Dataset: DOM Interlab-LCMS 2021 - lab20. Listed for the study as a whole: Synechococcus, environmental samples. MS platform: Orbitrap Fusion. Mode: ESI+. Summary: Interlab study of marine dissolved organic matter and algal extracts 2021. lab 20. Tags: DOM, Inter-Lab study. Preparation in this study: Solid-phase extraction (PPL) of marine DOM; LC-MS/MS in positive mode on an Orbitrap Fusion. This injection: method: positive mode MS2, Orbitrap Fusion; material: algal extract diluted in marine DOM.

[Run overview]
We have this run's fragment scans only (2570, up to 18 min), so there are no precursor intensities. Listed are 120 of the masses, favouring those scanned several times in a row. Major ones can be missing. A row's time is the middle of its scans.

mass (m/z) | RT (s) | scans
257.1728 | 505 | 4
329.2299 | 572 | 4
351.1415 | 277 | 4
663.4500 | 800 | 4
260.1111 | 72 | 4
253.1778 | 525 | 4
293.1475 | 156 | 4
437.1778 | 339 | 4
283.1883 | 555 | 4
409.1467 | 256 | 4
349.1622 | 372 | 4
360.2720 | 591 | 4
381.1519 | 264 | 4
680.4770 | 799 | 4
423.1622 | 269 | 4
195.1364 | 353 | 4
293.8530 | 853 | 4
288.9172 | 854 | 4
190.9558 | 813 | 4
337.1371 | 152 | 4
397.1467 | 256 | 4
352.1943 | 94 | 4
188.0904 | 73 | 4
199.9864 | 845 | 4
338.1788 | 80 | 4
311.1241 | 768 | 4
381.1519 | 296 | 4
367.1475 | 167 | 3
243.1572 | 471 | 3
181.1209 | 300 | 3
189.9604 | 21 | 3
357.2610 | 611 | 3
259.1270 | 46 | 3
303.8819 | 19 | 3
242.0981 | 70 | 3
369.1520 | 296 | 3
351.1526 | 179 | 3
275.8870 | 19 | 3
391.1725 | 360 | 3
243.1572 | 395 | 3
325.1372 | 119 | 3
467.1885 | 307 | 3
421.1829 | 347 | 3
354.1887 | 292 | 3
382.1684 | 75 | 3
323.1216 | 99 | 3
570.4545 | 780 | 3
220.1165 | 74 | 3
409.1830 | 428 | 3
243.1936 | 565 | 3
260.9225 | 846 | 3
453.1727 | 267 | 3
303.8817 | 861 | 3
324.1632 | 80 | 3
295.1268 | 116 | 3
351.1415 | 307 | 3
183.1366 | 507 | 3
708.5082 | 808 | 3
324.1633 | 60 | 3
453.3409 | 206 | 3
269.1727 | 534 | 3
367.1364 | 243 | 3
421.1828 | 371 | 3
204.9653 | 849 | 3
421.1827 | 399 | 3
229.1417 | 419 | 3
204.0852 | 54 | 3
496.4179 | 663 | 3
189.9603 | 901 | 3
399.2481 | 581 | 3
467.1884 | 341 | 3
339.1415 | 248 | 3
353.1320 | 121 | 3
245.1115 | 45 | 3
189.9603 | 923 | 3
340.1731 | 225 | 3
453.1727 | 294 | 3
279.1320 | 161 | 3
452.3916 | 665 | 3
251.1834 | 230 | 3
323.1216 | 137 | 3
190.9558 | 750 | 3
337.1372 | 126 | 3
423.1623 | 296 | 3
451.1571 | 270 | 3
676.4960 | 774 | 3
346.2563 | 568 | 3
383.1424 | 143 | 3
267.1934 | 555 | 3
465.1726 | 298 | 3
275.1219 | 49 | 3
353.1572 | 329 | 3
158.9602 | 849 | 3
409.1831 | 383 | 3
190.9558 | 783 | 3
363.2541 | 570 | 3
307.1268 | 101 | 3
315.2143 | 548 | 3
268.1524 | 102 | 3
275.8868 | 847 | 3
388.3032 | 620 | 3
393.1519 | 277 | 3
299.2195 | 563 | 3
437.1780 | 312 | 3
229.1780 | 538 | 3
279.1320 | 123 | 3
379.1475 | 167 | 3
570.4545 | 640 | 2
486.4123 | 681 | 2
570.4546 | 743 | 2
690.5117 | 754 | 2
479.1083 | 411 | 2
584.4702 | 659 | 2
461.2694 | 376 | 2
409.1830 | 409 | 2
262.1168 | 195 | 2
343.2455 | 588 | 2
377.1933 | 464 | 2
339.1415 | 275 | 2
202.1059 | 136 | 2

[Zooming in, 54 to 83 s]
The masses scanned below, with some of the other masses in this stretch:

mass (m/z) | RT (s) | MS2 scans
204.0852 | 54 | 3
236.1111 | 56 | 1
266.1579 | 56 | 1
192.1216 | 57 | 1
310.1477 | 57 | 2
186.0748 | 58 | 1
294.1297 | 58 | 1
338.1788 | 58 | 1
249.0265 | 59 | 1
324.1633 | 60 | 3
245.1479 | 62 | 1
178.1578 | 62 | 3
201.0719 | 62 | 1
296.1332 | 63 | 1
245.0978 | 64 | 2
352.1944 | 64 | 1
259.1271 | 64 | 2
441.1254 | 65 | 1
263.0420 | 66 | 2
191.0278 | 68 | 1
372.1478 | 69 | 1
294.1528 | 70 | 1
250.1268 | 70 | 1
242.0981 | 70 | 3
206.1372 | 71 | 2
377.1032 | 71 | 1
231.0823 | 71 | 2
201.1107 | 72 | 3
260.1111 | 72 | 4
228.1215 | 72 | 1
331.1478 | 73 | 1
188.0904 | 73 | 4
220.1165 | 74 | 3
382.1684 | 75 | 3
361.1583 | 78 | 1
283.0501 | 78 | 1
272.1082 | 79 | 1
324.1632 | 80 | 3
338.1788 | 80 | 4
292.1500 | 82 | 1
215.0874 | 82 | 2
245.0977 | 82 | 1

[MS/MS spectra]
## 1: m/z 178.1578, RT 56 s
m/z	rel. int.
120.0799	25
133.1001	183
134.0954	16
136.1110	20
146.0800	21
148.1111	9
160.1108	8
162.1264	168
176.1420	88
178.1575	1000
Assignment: Likely formula C12H19N ([M+H]+, ion C12H20N+). Confidence 0.98. Class: Benzene and substituted derivatives.
Possible structures for C12H19N [M+H]+ (probability):
  2,6-Diisopropylaniline, CC(C)c1cccc(C(C)C)c1N (31%)
  none of these (69%)

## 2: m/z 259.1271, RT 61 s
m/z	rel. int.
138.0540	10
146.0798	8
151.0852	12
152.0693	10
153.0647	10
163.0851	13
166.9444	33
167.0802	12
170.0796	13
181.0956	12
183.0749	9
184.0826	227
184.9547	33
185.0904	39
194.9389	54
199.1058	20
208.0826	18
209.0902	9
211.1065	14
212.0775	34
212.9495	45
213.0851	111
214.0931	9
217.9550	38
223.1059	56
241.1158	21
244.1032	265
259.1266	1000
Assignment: Likely formula C11H18N2O5 ([M+H]+, ion C11H19N2O5+). Confidence 0.96.
Possible structures for C11H18N2O5 [M+H]+ (probability):
  aplysiapalythine C, CN=C1CC(O)(CO)CC(NCC(=O)O)=C1OC (29%)
  COC1=C(NC=C(O)CO)CC(O)(CO)CC1=N (in silico) (6%)
  none of these (65%)

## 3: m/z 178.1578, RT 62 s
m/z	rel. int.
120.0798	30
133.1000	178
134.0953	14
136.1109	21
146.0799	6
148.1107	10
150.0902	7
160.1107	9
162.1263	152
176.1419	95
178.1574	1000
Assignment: Likely formula C12H19N ([M+H]+, ion C12H20N+). Confidence 0.98. Class: Benzene and substituted derivatives.
Possible structures for C12H19N [M+H]+ (probability):
  2,6-Diisopropylaniline, CC(C)c1cccc(C(C)C)c1N (31%)
  none of these (69%)

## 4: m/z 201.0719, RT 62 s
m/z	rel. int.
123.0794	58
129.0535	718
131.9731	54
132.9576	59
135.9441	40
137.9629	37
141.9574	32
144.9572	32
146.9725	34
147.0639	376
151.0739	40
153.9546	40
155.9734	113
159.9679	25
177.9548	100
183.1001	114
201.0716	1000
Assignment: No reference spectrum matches. No confident formula. Fragments with one fitting formula: 147.0639 C6H11O4+, 129.0535 C6H9O3+.

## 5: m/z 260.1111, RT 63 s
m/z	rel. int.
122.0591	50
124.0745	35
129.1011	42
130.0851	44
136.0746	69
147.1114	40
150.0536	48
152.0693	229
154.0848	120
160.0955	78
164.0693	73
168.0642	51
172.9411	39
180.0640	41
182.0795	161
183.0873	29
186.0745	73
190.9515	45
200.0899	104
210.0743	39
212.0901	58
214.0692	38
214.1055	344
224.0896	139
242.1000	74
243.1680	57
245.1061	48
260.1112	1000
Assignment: The ion is C11H18NO6+. Confidence 1.00. Class: Carboxylic acids and derivatives.

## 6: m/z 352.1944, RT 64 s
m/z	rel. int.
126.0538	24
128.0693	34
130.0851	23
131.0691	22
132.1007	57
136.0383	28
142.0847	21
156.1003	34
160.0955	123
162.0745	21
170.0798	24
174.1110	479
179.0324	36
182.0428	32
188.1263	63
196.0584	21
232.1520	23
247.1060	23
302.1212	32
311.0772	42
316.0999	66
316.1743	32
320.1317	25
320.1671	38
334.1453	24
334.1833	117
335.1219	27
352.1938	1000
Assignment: The ion is C15H30NO8+. Confidence 0.99.

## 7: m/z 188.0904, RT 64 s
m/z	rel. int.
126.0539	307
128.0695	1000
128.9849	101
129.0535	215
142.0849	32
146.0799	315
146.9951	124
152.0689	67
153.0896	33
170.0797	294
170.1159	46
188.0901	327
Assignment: The ion is C8H14NO4+. Confidence 1.00.

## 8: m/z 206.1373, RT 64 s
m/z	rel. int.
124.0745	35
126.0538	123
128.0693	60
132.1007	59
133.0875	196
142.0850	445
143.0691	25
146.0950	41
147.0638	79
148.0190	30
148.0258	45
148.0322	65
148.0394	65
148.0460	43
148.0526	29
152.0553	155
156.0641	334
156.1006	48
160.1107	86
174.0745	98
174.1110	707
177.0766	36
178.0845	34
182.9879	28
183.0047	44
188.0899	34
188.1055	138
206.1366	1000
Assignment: The ion is C9H20NO4+. Confidence 1.00.

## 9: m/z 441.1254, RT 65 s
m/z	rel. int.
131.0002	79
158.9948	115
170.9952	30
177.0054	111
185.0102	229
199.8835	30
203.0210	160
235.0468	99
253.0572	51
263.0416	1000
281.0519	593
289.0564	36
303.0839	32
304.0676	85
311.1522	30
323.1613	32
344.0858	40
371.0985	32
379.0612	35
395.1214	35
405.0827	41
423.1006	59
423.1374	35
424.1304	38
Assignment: Reads as metal adduct ion. Confidence 0.80.

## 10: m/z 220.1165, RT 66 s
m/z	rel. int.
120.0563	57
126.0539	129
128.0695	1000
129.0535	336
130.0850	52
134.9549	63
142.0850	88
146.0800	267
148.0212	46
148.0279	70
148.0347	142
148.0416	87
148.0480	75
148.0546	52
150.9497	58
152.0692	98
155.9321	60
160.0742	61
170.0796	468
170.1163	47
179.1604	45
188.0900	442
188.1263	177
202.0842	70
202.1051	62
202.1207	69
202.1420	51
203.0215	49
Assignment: Likely formula C9H17NO5 ([M+H]+, ion C9H18NO5+). Confidence 0.95.

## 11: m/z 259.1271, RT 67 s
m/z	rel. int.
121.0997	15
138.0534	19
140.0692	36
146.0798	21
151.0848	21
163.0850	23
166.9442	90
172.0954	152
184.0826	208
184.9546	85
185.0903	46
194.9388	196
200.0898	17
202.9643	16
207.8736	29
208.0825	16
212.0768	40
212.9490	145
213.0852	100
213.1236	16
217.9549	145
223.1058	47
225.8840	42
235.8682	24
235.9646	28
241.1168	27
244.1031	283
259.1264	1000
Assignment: Likely formula C11H18N2O5 ([M+H]+, ion C11H19N2O5+). Confidence 0.99.

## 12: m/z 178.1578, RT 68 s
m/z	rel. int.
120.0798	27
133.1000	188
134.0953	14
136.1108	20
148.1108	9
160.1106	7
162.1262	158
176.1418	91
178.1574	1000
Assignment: Likely formula C12H19N ([M+H]+, ion C12H20N+). Confidence 0.98. Class: Benzene and substituted derivatives.
Possible structures for C12H19N [M+H]+ (probability):
  2,6-Diisopropylaniline, CC(C)c1cccc(C(C)C)c1N (31%)
  none of these (69%)

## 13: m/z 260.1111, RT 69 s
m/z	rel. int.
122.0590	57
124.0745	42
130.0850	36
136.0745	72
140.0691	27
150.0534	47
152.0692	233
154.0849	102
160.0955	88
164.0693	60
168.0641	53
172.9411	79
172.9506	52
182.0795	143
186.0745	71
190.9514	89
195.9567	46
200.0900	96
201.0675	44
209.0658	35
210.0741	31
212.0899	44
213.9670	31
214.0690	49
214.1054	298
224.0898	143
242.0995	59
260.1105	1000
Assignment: Likely formula C11H17NO6 ([M+H]+, ion C11H18NO6+). Confidence 0.93. Class: Carboxylic acids and derivatives.

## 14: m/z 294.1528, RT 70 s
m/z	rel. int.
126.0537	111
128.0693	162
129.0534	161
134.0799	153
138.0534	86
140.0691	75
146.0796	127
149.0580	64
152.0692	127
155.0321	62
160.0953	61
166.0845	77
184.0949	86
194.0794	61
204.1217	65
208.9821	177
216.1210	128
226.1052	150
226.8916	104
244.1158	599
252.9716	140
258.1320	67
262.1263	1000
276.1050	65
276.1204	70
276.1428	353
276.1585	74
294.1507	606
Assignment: Likely formula C12H23NO7 ([M+H]+, ion C12H24NO7+). Confidence 0.97.

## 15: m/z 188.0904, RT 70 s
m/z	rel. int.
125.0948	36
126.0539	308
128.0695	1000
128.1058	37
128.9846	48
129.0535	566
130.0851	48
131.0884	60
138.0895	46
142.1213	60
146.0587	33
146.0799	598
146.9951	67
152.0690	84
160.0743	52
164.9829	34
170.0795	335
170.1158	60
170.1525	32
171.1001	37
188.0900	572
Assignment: The ion is C8H14NO4+. Confidence 1.00.

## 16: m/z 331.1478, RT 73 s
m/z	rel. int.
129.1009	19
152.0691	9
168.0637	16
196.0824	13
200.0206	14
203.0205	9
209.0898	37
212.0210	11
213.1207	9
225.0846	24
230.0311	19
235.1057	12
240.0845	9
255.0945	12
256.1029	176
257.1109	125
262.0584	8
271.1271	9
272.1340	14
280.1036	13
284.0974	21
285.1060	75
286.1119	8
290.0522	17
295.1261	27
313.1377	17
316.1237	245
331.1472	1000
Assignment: Likely formula C14H22N2O7 ([M+H]+, ion C14H23N2O7+). Confidence 0.98. Class: Carboxylic acids and derivatives.

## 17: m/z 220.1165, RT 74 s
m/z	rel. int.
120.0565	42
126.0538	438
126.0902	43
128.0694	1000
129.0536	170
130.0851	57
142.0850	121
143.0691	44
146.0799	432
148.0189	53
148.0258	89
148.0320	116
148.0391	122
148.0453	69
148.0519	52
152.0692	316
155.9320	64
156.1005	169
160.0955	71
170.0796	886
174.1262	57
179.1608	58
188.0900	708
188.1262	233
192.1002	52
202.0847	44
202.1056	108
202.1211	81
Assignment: Likely formula C9H17NO5 ([M+H]+, ion C9H18NO5+). Confidence 0.96.

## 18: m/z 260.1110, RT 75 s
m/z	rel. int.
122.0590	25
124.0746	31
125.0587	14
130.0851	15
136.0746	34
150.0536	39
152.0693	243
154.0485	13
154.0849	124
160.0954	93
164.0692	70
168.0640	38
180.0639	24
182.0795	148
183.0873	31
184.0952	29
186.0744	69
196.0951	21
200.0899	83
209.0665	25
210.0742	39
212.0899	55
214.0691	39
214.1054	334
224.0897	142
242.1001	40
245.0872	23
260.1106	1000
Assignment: Likely formula C11H17NO6 ([M+H]+, ion C11H18NO6+). Confidence 0.96. Class: Carboxylic acids and derivatives.

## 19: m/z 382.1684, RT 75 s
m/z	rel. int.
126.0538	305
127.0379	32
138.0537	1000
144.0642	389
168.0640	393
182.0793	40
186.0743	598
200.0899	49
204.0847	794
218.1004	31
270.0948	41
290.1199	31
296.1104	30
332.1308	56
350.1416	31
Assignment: Likely formula C15H27NO10 ([M+H]+, ion C15H28NO10+). Confidence 0.97. Class: Organooxygen compounds.

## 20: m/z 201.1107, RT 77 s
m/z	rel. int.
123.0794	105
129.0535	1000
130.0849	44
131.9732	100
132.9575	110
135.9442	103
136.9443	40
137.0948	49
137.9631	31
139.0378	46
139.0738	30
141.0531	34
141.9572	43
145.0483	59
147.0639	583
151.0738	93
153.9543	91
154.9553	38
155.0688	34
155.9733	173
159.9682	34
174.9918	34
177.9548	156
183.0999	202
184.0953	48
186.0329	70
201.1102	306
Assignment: Likely formula C10H16O4 ([M+H]+, ion C10H17O4+). Confidence 0.84.

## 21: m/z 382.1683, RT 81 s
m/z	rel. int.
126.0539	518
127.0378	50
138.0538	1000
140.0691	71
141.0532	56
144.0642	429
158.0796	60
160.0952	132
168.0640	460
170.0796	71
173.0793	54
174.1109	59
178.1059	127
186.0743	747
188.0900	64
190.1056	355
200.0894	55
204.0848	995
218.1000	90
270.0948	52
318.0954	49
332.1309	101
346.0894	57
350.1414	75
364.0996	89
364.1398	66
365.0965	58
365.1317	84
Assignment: [M+H]+ of C15H27NO10; a weak lead is alpha-Fucp-(1->3)-GlcpNAcOMe, COC1OC(CO)C(O)C(OC2OC(C)C(O)C(O)C2O)C1NC(C)=O or something close to it. Confidence 0.51. Class: Organooxygen compounds.
Possible structures for C15H27NO10 [M+H]+ (probability):
  alpha-Fucp-(1->3)-GlcpNAcOMe, COC1OC(CO)C(O)C(OC2OC(C)C(O)C(O)C2O)C1NC(C)=O (14%)
  COC1OC(CO)C(OC2OC(C)C(O)C(O)C2O)C(O)C1NC(C)=O (4%)
  COC1OC(COC2OC(C)C(O)C(O)C2O)C(O)C(O)C1NC(C)=O (3%)
  none of these (79%)

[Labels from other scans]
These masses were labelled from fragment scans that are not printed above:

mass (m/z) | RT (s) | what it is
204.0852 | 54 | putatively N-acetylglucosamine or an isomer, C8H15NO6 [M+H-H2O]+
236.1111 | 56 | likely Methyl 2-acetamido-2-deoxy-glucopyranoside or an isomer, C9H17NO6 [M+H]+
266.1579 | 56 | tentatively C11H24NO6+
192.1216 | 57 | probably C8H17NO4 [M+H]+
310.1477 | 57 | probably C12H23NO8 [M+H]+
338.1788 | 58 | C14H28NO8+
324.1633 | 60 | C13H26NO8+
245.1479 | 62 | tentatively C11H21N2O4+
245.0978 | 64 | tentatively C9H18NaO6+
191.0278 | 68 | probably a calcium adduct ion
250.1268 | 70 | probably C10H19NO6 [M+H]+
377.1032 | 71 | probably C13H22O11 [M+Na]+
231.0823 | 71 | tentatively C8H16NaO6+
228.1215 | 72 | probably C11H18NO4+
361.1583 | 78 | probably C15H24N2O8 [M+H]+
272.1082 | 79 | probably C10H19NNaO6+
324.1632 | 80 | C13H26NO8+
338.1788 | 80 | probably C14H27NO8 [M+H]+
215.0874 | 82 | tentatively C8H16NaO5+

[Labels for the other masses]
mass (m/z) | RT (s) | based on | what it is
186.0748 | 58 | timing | probably [M+H-2H2O]+ of the molecule that gives 204.0852 (putatively N-acetylglucosamine or an isomer)
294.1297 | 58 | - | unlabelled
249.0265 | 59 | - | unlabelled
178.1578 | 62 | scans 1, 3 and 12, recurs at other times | probably C12H19N [M+H]+ (perhaps background, or a peak's tail)
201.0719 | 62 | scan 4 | unlabelled
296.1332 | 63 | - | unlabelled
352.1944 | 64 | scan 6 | C15H30NO8+
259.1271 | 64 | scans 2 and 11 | probably C11H18N2O5 [M+H]+
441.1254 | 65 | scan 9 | probably a metal adduct ion
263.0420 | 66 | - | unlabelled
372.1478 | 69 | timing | probably [M+NH4]+ of the molecule that gives 377.1032 (C13H22O11)
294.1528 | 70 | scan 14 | probably C12H23NO7 [M+H]+
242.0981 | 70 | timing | probably [M+Na]+ of the molecule that gives 220.1165 (C9H17NO5)
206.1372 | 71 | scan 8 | C9H20NO4+
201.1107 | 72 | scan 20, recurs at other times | probably C10H16O4 [M+H]+ (perhaps background, or a peak's tail)
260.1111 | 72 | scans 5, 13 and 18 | probably C11H17NO6 [M+H]+
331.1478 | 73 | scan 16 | probably C14H22N2O7 [M+H]+
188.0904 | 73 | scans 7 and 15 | C8H14NO4+
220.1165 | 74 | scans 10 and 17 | probably C9H17NO5 [M+H]+
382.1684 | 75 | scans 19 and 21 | tentatively alpha-Fucp-(1->3)-GlcpNAcOMe or an isomer, C15H27NO10 [M+H]+
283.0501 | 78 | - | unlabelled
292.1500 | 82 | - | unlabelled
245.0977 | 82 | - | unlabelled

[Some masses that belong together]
- At 54 s, 2 masses probably come from one molecule, putatively N-acetylglucosamine or an isomer (C8H15NO6): 204.0852 [M+H-H2O]+ and 186.0748 [M+H-2H2O]+.
- At 71 s, 2 masses probably come from one molecule, C13H22O11: 377.1032 [M+Na]+ and 372.1478 [M+NH4]+.
- At 74 s, 2 masses probably come from one molecule, C9H17NO5: 220.1165 [M+H]+ and 242.0981 [M+Na]+.